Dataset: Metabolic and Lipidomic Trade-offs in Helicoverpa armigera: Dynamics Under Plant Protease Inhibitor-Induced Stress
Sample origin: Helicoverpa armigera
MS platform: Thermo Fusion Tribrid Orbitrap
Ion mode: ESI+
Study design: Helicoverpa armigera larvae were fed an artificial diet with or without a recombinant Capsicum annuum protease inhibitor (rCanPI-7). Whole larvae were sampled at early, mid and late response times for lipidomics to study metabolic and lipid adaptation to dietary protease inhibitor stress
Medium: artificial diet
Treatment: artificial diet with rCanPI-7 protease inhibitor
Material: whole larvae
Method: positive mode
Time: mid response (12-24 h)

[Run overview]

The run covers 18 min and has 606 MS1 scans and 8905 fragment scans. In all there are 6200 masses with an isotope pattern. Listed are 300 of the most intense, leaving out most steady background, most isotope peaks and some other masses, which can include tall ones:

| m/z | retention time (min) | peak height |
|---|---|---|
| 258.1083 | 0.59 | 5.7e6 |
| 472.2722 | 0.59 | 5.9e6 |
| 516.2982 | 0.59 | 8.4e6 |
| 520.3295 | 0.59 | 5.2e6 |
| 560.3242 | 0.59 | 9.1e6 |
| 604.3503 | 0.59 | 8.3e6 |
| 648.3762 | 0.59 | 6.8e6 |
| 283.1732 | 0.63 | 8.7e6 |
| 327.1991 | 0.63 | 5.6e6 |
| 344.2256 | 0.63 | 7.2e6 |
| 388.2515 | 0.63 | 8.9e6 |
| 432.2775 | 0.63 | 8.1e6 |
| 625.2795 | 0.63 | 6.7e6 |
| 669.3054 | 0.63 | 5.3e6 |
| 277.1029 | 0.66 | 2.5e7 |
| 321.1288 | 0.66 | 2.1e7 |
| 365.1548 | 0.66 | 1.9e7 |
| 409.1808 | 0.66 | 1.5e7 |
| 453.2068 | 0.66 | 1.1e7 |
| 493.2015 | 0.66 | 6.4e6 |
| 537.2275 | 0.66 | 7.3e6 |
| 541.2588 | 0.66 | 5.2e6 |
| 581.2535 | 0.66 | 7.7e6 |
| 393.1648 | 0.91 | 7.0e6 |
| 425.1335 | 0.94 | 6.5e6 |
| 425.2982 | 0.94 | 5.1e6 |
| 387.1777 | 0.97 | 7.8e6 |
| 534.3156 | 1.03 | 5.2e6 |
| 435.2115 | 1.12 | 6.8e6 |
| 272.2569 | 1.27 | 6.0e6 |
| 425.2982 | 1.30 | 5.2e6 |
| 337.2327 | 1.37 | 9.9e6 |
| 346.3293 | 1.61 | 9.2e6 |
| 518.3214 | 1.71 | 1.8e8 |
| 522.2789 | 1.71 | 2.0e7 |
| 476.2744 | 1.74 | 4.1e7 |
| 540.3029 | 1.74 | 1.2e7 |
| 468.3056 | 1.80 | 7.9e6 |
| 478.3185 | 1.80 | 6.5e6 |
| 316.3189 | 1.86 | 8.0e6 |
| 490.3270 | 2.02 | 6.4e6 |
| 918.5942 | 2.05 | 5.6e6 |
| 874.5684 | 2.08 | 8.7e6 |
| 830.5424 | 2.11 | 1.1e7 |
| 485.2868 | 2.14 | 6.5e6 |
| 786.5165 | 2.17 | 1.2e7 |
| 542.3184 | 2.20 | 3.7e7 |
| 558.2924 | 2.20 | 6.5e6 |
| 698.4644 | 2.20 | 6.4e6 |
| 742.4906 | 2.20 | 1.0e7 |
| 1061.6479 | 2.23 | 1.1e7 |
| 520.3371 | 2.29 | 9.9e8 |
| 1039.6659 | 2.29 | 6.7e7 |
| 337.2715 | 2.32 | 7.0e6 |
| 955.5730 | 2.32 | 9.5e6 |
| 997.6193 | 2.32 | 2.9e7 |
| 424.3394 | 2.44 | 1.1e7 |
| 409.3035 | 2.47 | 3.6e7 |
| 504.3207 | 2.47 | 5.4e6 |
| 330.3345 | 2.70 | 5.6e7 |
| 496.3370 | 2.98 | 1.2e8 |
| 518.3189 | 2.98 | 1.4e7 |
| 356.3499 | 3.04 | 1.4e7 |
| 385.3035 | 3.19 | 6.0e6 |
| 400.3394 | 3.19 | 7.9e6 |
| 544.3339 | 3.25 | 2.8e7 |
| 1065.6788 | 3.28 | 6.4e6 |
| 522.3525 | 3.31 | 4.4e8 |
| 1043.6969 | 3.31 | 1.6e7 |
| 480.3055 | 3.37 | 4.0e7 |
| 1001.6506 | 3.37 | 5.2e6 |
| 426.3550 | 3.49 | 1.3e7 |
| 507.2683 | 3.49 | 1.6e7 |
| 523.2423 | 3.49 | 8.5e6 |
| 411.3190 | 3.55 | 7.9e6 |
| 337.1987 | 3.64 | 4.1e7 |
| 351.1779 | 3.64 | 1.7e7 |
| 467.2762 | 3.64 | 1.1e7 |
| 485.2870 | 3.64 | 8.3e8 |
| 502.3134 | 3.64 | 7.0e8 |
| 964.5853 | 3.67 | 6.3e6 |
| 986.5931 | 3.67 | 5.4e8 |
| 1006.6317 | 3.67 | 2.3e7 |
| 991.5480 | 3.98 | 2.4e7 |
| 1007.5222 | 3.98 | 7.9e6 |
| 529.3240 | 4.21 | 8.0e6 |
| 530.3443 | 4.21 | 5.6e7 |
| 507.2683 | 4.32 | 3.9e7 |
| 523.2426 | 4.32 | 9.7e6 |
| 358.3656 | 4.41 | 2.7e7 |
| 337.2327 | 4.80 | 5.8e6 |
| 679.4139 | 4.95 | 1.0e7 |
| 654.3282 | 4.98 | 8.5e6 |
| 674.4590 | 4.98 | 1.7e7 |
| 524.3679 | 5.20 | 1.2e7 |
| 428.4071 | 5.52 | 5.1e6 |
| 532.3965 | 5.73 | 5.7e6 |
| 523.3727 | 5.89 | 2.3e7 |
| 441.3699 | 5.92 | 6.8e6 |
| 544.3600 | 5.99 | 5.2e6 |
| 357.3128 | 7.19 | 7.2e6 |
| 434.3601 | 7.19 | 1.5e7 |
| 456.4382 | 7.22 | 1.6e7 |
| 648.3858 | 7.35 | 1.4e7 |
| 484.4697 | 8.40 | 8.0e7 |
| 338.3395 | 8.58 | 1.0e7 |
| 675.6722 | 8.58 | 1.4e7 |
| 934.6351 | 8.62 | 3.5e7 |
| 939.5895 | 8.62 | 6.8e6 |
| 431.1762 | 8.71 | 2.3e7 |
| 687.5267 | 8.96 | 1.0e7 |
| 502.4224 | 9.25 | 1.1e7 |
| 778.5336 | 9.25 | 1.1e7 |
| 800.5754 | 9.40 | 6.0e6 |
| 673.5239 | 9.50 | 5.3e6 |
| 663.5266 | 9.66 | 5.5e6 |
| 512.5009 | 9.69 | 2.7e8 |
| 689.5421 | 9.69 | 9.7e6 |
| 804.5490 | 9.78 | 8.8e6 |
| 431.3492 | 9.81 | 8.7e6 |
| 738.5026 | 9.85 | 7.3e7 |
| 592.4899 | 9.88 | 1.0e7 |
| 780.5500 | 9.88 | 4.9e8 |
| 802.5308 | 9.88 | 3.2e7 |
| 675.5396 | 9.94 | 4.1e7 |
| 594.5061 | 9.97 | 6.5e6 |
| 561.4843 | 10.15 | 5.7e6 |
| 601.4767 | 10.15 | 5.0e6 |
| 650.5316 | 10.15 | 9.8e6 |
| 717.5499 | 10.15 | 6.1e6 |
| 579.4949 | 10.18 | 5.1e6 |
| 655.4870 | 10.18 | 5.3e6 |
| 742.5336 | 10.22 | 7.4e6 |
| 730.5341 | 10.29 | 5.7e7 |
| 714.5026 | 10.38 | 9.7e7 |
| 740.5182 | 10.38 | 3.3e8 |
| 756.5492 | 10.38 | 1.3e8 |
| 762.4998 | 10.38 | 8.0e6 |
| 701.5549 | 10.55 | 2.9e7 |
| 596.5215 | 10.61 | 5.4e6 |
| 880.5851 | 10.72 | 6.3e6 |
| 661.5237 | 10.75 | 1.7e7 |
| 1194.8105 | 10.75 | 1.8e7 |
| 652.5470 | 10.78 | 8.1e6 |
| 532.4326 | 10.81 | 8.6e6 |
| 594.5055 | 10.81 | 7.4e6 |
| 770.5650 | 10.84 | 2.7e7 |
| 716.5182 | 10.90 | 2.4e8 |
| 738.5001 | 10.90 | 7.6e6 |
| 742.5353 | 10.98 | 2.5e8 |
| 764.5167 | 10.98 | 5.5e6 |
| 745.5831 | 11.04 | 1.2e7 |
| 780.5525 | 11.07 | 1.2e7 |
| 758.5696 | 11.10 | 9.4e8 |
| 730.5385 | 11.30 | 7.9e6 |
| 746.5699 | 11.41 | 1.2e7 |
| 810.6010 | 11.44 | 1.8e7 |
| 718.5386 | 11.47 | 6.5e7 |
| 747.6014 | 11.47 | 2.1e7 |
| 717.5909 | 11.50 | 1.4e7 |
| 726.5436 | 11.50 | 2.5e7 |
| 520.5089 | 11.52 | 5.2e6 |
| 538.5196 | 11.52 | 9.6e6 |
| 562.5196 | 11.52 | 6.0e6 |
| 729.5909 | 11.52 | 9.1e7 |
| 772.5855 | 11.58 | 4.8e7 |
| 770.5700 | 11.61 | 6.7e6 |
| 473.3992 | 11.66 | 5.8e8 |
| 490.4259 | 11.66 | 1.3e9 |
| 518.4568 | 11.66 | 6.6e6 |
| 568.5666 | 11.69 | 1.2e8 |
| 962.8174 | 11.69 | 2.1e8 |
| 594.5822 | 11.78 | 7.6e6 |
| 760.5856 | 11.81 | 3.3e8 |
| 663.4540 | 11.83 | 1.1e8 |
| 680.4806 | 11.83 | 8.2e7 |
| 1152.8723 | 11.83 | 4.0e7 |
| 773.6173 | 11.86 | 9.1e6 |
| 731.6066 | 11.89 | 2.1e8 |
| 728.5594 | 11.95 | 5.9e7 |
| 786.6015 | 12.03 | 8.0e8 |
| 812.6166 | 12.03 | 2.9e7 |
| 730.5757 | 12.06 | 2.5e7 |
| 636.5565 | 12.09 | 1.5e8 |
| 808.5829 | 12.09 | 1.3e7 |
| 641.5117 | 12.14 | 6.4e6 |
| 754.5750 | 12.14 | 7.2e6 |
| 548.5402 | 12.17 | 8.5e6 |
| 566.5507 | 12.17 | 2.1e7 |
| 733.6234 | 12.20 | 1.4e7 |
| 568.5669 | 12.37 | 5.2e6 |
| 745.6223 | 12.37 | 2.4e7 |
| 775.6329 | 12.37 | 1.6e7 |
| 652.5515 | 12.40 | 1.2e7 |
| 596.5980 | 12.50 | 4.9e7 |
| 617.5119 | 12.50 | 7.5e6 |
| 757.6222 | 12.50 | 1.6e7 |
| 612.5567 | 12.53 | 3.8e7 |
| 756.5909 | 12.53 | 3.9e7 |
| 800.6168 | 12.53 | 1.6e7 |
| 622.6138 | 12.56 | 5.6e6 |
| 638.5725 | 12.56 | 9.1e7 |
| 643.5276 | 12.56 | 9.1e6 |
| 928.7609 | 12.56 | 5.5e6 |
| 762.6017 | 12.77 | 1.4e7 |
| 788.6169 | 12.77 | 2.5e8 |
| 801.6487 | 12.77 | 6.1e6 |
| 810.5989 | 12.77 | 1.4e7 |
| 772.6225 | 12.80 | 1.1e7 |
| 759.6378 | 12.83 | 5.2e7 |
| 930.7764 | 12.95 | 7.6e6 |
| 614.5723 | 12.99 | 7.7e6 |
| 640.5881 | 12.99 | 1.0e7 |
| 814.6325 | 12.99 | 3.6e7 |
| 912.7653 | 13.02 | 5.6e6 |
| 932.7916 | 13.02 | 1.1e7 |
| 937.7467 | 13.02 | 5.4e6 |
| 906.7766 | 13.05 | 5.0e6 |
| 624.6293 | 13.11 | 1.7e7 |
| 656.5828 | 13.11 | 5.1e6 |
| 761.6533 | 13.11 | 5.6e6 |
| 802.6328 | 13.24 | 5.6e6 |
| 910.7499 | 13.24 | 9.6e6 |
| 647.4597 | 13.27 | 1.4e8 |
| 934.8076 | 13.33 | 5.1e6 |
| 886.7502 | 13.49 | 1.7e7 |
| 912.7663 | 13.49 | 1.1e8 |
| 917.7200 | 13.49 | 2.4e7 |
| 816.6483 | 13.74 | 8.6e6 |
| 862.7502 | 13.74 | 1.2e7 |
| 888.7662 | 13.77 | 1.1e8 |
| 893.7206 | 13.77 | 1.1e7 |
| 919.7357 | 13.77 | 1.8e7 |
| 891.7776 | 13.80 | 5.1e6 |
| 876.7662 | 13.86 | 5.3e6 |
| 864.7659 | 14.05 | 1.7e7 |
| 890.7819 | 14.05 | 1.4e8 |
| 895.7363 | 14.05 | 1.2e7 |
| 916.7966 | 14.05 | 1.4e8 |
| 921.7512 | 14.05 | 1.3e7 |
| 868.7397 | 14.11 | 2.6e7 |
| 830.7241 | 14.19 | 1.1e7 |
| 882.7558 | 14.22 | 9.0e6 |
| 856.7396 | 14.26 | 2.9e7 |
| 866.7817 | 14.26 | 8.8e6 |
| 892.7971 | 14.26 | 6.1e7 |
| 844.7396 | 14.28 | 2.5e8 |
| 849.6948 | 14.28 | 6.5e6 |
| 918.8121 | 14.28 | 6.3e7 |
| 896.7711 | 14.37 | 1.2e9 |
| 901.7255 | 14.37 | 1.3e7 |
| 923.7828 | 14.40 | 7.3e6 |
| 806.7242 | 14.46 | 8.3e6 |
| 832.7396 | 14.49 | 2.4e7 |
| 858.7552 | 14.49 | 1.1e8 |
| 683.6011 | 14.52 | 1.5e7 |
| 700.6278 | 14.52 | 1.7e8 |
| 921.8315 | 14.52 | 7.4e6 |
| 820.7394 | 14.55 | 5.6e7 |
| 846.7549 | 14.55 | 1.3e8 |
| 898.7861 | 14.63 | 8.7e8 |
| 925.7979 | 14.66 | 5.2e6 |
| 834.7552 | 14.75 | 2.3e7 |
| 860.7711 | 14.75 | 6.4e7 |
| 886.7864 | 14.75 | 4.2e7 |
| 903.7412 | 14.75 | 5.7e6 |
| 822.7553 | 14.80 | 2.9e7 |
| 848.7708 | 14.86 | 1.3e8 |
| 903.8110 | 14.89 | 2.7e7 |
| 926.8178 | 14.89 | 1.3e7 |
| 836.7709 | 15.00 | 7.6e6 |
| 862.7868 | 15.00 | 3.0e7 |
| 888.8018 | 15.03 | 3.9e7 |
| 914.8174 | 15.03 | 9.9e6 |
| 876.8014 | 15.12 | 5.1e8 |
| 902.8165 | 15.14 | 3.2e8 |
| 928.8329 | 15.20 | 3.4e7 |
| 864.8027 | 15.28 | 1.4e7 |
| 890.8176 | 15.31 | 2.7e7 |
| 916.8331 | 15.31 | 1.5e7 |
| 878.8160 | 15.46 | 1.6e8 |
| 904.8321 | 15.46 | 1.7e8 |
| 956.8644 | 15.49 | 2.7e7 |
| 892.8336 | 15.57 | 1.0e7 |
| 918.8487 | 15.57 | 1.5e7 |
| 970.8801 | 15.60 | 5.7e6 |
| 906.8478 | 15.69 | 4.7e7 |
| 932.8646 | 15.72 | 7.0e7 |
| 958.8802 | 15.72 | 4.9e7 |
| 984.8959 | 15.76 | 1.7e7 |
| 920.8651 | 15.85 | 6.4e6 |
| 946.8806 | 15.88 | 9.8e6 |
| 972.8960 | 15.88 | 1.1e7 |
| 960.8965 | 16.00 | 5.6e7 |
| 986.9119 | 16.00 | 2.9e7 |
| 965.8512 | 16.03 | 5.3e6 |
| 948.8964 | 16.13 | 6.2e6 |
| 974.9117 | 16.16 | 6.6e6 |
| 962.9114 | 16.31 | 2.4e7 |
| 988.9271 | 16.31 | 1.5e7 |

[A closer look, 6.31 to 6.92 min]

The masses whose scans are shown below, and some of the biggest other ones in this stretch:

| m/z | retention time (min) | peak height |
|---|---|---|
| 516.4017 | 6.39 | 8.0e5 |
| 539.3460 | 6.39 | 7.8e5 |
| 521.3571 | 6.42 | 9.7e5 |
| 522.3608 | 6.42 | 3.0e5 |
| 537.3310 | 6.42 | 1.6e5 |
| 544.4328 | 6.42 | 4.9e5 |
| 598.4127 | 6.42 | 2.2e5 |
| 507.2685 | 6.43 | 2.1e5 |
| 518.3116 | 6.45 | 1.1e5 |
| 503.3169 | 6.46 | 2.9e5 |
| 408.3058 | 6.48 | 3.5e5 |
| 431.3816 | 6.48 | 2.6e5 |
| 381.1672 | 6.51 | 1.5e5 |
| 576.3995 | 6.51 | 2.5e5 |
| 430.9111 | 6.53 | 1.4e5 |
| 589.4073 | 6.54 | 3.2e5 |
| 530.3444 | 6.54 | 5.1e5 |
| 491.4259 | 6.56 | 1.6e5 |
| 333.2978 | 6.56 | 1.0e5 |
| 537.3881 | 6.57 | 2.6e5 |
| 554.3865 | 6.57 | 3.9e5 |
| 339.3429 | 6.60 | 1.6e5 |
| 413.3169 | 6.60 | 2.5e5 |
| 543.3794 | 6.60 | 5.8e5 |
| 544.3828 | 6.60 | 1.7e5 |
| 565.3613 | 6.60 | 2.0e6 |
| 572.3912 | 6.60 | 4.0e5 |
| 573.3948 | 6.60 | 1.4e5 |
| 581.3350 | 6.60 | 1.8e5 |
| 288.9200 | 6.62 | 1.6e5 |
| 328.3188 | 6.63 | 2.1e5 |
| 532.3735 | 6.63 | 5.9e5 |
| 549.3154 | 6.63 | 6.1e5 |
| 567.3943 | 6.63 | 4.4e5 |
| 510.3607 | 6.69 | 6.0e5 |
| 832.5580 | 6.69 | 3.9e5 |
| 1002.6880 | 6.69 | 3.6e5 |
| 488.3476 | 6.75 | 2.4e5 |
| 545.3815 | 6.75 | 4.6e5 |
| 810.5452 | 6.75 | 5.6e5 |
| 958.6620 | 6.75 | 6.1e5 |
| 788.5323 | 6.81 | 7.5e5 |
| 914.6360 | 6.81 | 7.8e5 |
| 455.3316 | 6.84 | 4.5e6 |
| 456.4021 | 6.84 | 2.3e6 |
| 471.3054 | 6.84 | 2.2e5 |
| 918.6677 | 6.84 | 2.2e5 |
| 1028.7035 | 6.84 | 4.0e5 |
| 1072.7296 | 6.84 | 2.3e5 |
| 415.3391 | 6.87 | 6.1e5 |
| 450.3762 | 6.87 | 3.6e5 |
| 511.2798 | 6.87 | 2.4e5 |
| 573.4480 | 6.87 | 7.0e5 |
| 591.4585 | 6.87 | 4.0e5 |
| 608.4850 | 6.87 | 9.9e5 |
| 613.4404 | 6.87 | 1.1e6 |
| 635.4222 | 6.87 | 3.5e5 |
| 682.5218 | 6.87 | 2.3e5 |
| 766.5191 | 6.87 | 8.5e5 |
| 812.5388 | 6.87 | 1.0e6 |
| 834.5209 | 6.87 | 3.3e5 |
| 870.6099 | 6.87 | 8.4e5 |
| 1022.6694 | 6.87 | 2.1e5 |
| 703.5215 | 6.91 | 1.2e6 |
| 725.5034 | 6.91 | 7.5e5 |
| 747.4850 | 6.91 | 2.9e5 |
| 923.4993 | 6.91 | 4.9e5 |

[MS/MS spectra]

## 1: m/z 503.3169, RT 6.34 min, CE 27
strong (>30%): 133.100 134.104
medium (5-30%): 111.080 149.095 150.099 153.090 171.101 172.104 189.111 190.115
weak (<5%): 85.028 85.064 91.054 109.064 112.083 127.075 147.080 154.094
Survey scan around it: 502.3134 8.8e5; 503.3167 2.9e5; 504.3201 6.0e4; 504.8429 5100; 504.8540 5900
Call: [M+NH4]+ of C29H40O6, probably CCCc1ccc(C2OC(C(O)CO)C3OC(c4ccc(CCC)cc4)OC(CCC)C3O2)cc1. Estimated probability 0.75. Likely class: Benzene and substituted derivatives. The selected precursor is its M+1 isotope peak.

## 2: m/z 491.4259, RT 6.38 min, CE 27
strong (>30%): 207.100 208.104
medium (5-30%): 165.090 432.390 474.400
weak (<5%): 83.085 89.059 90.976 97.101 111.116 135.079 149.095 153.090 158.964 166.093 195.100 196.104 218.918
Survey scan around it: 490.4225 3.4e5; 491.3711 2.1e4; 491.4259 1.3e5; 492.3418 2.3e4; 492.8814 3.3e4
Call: [M+NH4]+ of C31H52O3; a weak lead is alpha-TOCHOPHERYL ACETATE, CC(=O)Oc1c(C)c(C)c2c(c1C)CCC(C)(CCCC(C)CCCC(C)CCCC(C)C)O2 or something close to it. The selected precursor is its M+1 isotope peak. Estimated probability 0.56.

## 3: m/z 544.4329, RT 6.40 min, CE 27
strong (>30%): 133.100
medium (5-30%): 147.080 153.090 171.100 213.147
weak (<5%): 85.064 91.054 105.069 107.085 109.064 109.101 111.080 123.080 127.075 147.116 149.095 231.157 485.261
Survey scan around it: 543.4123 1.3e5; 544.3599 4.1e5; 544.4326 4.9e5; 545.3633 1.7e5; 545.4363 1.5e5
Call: Ion formula probably C34H58NO4+. This scan alone may not settle the call. Estimated probability 0.69.
Candidates for C34H54O4 [M+NH4]+, with the chance of each:
- Betulin diacetate, C=C(C)C1CCC2(COC(C)=O)CCC3(C)C(CCC4C5(C)CCC(OC(C)=O)C(C)(C)C5CCC43C)C12 (0.20)
- C=C(C)C1CCC2(C)CCC3(C)C(CCC4C5(C)CCC(OC(C)=O)C(C)(COC(C)=O)C5CCC43C)C12 (0.03)
- other (0.77)
Assigned peaks:
- 127.075 = C7H11O2+
- 133.100 = C10H13+
- 147.080 = C10H11O+
- 153.090 = C9H13O2+
- 171.100 = C9H15O3+
- 213.147 = C12H21O3+
- 231.157 = C12H23O4+

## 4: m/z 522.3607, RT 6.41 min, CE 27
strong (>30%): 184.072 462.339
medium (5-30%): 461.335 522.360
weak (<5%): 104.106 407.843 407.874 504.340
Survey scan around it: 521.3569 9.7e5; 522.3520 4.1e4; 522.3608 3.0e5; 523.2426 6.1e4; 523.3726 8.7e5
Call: Ion formula C26H53NO7P+; adduct and structure open. This scan alone may not settle the call.

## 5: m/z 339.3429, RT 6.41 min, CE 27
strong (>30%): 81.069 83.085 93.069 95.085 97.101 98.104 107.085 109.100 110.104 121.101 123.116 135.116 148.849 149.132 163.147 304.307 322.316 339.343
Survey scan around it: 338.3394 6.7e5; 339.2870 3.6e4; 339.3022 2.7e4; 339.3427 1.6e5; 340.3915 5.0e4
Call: A weak lead: FA 22:1 amide, C22H43NO, [M+H]+. The selected precursor is its M+1 isotope peak. Estimated probability 0.84.

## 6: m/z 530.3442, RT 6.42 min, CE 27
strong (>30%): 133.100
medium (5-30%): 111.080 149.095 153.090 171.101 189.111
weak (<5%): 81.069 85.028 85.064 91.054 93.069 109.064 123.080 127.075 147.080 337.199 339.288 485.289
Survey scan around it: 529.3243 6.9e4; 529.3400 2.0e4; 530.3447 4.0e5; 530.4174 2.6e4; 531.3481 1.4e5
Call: Likely formula C31H44O6 ([M+NH4]+, ion C31H48NO6+). Estimated probability 0.89.
Assigned peaks:
- 111.080 = C7H11O+
- 133.100 = C10H13+
- 149.095 = C10H13O+
- 153.090 = C9H13O2+
- 171.101 = C9H15O3+
- 189.111 = C9H17O4+

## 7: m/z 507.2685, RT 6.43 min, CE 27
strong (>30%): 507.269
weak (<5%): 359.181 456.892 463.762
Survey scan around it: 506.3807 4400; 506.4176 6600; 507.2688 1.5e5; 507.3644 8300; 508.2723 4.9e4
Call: Ion formula C29H40NaO6+; adduct and structure open. Another ion of the same compound would help confirm this.

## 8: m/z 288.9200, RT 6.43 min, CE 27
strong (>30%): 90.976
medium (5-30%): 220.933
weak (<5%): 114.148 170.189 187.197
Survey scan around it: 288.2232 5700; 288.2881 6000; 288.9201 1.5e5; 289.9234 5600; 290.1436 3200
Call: Reads as inorganic or metal-containing ion. Estimated probability 0.65.

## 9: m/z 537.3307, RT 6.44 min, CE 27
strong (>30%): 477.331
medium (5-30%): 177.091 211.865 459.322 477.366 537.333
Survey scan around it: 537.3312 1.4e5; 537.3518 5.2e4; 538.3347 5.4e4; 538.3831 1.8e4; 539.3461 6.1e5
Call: Ion formula probably C32H50KO4+. Another ion of the same compound would help confirm this.

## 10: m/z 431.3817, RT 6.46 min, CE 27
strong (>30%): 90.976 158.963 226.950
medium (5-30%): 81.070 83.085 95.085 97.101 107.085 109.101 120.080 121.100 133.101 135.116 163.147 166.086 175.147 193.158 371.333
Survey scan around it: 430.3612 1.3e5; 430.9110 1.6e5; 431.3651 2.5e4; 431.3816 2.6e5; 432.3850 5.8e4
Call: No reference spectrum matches. No confident formula. Small ions: 163.147 C12H19+, 135.116 C10H15+, 133.101 C10H13+, 121.100 C9H13+, 120.080 C8H10N+, 109.101 C8H13+, 107.085 C8H11+, 97.101 C7H13+, 95.085 C7H11+, 83.085 C6H11+, 81.070 C6H9+.

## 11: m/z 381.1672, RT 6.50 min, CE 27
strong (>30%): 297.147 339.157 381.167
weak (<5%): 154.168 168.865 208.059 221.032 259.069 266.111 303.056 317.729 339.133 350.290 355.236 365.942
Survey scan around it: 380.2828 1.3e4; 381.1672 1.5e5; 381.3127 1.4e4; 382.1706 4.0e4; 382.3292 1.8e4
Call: Ion formula probably C23H25O5+. This scan alone may not settle the call. Estimated probability 0.69.
Assigned peaks:
- 297.147 = C19H21O3+ loss of C4H4O2
- 339.157 = C21H23O4+ loss of C2H2O
- 381.167 = C23H25O5+ (precursor)

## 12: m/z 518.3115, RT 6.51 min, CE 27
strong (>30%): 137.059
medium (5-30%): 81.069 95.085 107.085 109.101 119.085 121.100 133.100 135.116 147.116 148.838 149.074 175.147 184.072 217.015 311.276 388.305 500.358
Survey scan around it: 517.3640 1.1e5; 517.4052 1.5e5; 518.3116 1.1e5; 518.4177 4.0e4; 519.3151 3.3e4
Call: Likely formula C26H44O7S ([M+NH4]+, ion C26H48NO7S+). Estimated probability 0.75. The spectrum may be mixed.
Candidates for C26H44O7S [M+NH4]+, with the chance of each:
- CCCCCCCCCCCCCCCCCC(=O)OCc1ccc(OS(=O)(=O)O)c(OC)c1 (in silico) (0.17)
- other (0.83)
Assigned peaks:
- 81.069 = C6H9+
- 95.085 = C7H11+
- 107.085 = C8H11+
- 109.101 = C8H13+
- 119.085 = C9H11+
- 121.100 = C9H13+
- 133.100 = C10H13+
- 135.116 = C10H15+
- 137.059 = C8H9O2+
- 147.116 = C11H15+
- 175.147 = C13H19+
- 217.015 = C8H9O5S+
- 311.276 = C20H39S+

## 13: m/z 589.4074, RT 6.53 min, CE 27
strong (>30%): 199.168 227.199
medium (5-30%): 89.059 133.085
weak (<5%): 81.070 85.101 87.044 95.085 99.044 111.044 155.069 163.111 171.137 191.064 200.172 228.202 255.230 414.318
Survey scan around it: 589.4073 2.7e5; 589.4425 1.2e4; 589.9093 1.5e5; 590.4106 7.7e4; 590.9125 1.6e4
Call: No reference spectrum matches. Formula candidates: C30H57N2O9+, score 0.15. Small ions: 89.059 C4H9O2+.

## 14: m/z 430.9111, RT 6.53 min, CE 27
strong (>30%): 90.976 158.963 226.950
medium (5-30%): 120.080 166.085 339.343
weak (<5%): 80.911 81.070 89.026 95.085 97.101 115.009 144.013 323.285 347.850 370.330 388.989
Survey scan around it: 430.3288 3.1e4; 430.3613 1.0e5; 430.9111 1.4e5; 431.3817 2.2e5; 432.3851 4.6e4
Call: Reads as salt cluster ion. Estimated probability 0.80. The spectrum may be mixed.

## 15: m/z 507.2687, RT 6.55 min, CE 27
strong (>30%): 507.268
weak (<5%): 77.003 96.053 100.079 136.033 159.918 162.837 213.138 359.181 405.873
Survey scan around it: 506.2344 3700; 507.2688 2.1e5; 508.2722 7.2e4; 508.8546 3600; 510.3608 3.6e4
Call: Ion formula C29H40NaO6+; adduct and structure open. Another ion of the same compound would help confirm this.

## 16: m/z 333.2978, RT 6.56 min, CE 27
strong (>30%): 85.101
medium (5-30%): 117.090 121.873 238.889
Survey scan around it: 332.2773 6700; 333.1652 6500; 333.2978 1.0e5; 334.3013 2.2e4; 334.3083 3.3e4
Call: Ion formula probably C19H41O4+. This scan alone may not settle the call. Estimated probability 0.88.
Candidates for C19H40O4 [M+H]+, with the chance of each:
- 2-[2-(2-decoxypropoxy)propoxy]propan-1-ol, CCCCCCCCCCOC(C)COC(C)COC(C)CO (0.05)
- 2-[2-[2-(2-propylheptoxy)propoxy]propoxy]propan-1-ol, CCCCCC(CCC)COC(C)COC(C)COC(C)CO (0.03)
- 2-[2-(2-tridecoxyethoxy)ethoxy]ethanol, CCCCCCCCCCCCCOCCOCCOCCO (0.03)
- other (0.89)
Assigned peaks:
- 85.101 = C6H13+
- 117.090 = C6H13O2+

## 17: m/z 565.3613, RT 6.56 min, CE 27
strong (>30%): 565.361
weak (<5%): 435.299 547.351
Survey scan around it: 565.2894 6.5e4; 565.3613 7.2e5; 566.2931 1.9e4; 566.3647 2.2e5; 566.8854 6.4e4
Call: Likely formula C29H54N2O5S ([M+Na]+, ion C29H54N2NaO5S+). Another ion of the same compound would help confirm this. Estimated probability 0.89.
Assigned peaks:
- 547.351 = C29H52N2NaO4S+ loss of H2O
- 565.361 = C29H54N2NaO5S+ (precursor)

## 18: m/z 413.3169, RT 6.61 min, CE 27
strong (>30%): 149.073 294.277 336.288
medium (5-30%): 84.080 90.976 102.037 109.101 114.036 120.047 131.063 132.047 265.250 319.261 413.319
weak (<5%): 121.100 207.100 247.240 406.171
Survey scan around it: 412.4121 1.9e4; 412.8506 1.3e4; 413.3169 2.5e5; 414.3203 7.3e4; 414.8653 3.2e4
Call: Likely formula C23H44N2O2S ([M+H]+, ion C23H45N2O2S+). Estimated probability 0.87.
Candidates for C23H44N2O2S [M+H]+, with the chance of each:
- CCCCCCCCC=CCCCCCCCC(=O)NCCC(=O)NCCS (in silico) (0.18)
- other (0.82)
Assigned peaks:
- 84.080 = C5H10N+
- 102.037 = C4H8NS+
- 109.101 = C8H13+
- 114.036 = C5H8NS+
- 120.047 = C4H10NOS+
- 121.100 = C9H13+
- 131.063 = C5H11N2S+
- 132.047 = C5H10NOS+
- 149.073 = C5H13N2OS+
- 247.240 = C18H31+
- 265.250 = C18H33O+
- 294.277 = C19H36NO+
- 319.261 = C21H35O2+
- 336.288 = C21H38NO2+ loss of C2H7NS
- 413.319 = C23H45N2O2S+ (precursor)

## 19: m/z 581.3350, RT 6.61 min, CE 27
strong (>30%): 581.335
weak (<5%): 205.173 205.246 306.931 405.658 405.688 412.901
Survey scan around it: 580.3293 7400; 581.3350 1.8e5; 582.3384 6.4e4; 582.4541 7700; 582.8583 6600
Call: Comes out with scan 17, and the two masses fit one molecule, C29H54N2O5S, as [M+Na]+ there and [M+K]+ here. That would make the ion C29H54KN2O5S+.

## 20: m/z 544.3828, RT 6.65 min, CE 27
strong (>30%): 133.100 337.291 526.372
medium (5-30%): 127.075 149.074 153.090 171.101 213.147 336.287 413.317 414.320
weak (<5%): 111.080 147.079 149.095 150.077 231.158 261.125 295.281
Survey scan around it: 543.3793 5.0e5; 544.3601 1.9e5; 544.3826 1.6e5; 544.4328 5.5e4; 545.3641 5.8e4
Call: Likely formula C29H54N2O5S ([M+H]+, ion C29H55N2O5S+). The selected precursor is its M+1 isotope peak. Estimated probability 0.87. The spectrum may be mixed.

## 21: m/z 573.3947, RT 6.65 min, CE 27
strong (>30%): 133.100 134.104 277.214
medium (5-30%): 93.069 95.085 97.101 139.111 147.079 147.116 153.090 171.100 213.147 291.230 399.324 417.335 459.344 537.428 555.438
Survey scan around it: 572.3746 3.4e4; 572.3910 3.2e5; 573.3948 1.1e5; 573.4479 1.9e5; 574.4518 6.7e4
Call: Likely formula C34H50O6 ([M+NH4]+, ion C34H54NO6+). The selected precursor is its M+1 isotope peak. Estimated probability 0.76. The spectrum may be mixed.

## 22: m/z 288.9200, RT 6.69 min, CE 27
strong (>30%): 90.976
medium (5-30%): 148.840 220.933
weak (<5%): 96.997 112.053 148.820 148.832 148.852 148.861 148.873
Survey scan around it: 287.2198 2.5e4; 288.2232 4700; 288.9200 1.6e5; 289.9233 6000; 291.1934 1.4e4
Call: Reads as inorganic or metal-containing ion. Estimated probability 0.65.

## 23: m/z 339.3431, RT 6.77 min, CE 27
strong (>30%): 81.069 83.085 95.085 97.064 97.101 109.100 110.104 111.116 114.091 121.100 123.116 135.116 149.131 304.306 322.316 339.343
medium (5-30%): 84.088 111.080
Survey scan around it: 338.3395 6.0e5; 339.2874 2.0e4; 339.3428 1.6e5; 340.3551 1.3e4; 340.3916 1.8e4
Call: A weak lead: FA 22:1 amide, C22H43NO, [M+H]+. The selected precursor is its M+1 isotope peak. Estimated probability 0.88.

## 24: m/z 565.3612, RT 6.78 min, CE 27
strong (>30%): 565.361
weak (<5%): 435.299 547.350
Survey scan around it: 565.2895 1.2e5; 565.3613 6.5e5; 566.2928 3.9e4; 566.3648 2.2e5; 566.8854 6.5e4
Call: Likely formula C29H54N2O5S ([M+Na]+, ion C29H54N2NaO5S+). Another ion of the same compound would help confirm this. Estimated probability 0.89.
Assigned peaks:
- 547.350 = C29H52N2NaO4S+ loss of H2O
- 565.361 = C29H54N2NaO5S+ (precursor)

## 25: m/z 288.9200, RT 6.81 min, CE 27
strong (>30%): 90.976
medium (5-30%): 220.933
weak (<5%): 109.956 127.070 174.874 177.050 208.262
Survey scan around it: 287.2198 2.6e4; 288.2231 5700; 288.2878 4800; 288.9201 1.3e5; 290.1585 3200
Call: Reads as inorganic or metal-containing ion. Estimated probability 0.65.

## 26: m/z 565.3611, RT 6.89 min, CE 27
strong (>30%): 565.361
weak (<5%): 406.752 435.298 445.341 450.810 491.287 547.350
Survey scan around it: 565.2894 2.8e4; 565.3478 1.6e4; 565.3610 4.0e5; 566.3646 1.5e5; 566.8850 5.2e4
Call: Likely formula C29H54N2O5S ([M+Na]+, ion C29H54N2NaO5S+). Estimated probability 0.89. Likely class: Fatty Acyls. Another ion of the same compound would help confirm this.
Assigned peaks:
- 491.287 = C25H44N2NaO4S+ loss of C4H10O
- 547.350 = C29H52N2NaO4S+ loss of H2O
- 565.361 = C29H54N2NaO5S+ (precursor)

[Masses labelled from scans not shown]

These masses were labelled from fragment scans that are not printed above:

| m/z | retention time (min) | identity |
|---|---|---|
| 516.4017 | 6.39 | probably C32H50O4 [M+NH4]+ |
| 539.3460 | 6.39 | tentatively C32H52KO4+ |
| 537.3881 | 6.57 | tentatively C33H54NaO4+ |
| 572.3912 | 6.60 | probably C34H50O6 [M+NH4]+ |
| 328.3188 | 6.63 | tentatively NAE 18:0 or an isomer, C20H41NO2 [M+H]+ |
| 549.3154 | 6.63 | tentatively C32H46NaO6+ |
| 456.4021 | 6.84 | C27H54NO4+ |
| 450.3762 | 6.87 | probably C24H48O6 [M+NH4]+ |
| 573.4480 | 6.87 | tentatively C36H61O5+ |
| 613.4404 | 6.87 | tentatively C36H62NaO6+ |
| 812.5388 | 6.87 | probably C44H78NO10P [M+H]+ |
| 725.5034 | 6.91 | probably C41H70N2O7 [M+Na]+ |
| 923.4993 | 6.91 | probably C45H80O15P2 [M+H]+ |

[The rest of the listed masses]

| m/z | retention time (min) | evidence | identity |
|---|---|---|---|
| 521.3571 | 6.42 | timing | probably [M+Na]+ of the molecule that gives 516.4017 (C32H50O4) |
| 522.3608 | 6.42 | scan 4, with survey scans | probably an isotope peak of 521.3571, and not the ion that its scan alone suggests |
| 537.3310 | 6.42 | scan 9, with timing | probably [M+K]+ of the molecule that gives 516.4017 (C32H50O4) |
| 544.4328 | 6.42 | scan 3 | tentatively C34H58NO4+ |
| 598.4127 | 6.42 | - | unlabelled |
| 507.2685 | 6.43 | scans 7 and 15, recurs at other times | probably C29H40NaO6+ (perhaps background, or a peak's tail) |
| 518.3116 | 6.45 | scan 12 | probably C26H44O7S [M+NH4]+ (the spectrum may be mixed) |
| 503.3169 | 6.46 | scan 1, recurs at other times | perhaps an isotope peak of C29H44NO6+ (perhaps background, or a peak's tail) |
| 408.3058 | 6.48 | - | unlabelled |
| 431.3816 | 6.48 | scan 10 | unlabelled |
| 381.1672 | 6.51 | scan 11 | tentatively C23H25O5+ |
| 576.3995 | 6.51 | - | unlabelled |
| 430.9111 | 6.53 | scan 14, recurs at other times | probably a salt cluster ion (perhaps background, or a peak's tail) |
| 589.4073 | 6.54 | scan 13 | unlabelled |
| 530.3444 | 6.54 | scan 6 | probably C31H44O6 [M+NH4]+ |
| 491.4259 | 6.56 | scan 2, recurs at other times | perhaps an isotope peak of C31H56NO3+ (perhaps background, or a peak's tail) |
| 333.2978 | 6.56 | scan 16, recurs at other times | tentatively C19H41O4+ (perhaps background, or a peak's tail) |
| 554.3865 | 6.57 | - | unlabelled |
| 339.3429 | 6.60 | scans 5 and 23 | perhaps an isotope peak of C22H44NO+ |
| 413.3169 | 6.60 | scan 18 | probably C23H44N2O2S [M+H]+ |
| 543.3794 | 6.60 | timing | probably [M+H]+ of the molecule that gives 565.3613 (C29H54N2O5S) |
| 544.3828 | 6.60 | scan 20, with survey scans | probably an isotope peak of 543.3794 |
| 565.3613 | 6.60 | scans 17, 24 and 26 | probably C29H54N2O5S [M+Na]+ |
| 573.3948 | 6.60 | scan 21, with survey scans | probably an isotope peak of 572.3912 |
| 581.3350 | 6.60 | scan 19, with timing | probably [M+K]+ of the molecule that gives 565.3613 (C29H54N2O5S) |
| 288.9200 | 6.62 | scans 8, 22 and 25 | probably an inorganic or metal-containing ion |
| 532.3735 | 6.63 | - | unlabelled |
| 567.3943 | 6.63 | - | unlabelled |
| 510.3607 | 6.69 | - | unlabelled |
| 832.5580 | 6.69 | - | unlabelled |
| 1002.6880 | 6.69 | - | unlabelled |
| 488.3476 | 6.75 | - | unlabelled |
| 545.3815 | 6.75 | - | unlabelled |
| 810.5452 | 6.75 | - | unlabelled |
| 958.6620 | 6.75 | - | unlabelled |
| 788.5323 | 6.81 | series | likely a PEG-type polymer or detergent, one of a series with steps of C2H4O |
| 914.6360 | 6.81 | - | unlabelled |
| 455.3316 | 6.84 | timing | probably [M+Na]+ of the molecule that gives 450.3762 (C24H48O6) |
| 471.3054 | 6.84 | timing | probably [M+K]+ of the molecule that gives 450.3762 (C24H48O6) |
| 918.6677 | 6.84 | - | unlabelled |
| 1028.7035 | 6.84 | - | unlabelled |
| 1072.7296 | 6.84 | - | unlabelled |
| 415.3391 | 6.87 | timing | probably [M+H-H2O]+ of the molecule that gives 450.3762 (C24H48O6) |
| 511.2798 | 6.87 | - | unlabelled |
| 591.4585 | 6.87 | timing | probably [M+H]+ of the molecule that gives 613.4404 (tentatively C36H62O6) |
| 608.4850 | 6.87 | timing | probably [M+NH4]+ of the molecule that gives 613.4404 (tentatively C36H62O6) |
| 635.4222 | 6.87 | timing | probably [M+2Na-H]+ of the molecule that gives 613.4404 (tentatively C36H62O6) |
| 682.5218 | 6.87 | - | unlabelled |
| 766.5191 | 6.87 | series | likely a PEG-type polymer or detergent, one of a series with steps of C2H4O |
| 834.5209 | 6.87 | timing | probably [M+Na]+ of the molecule that gives 812.5388 (C44H78NO10P) |
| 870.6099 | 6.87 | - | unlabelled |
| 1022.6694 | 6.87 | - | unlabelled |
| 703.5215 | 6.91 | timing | probably [M+H]+ of the molecule that gives 725.5034 (C41H70N2O7) |
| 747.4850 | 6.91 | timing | probably [M+2Na-H]+ of the molecule that gives 725.5034 (C41H70N2O7) |

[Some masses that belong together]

- At 6.39 min, 3 masses probably come from one molecule, C32H50O4: 516.4017 [M+NH4]+, 521.3571 [M+Na]+ and 537.3310 [M+K]+.
- At 6.60 min, 3 masses probably come from one molecule, C29H54N2O5S: 565.3613 [M+Na]+, 543.3794 [M+H]+ and 581.3350 [M+K]+.
- At 6.87 min, 2 masses probably come from one molecule, C44H78NO10P: 812.5388 [M+H]+ and 834.5209 [M+Na]+.
- At 6.87 min, 4 masses probably come from one molecule, C24H48O6: 450.3762 [M+NH4]+, 455.3316 [M+Na]+, 471.3054 [M+K]+ and 415.3391 [M+H-H2O]+.
- At 6.87 min, 4 masses probably come from one molecule, C36H62O6: 613.4404 [M+Na]+, 591.4585 [M+H]+, 608.4850 [M+NH4]+ and 635.4222 [M+2Na-H]+.
- At 6.91 min, 3 masses probably come from one molecule, C41H70N2O7: 725.5034 [M+Na]+, 703.5215 [M+H]+ and 747.4850 [M+2Na-H]+.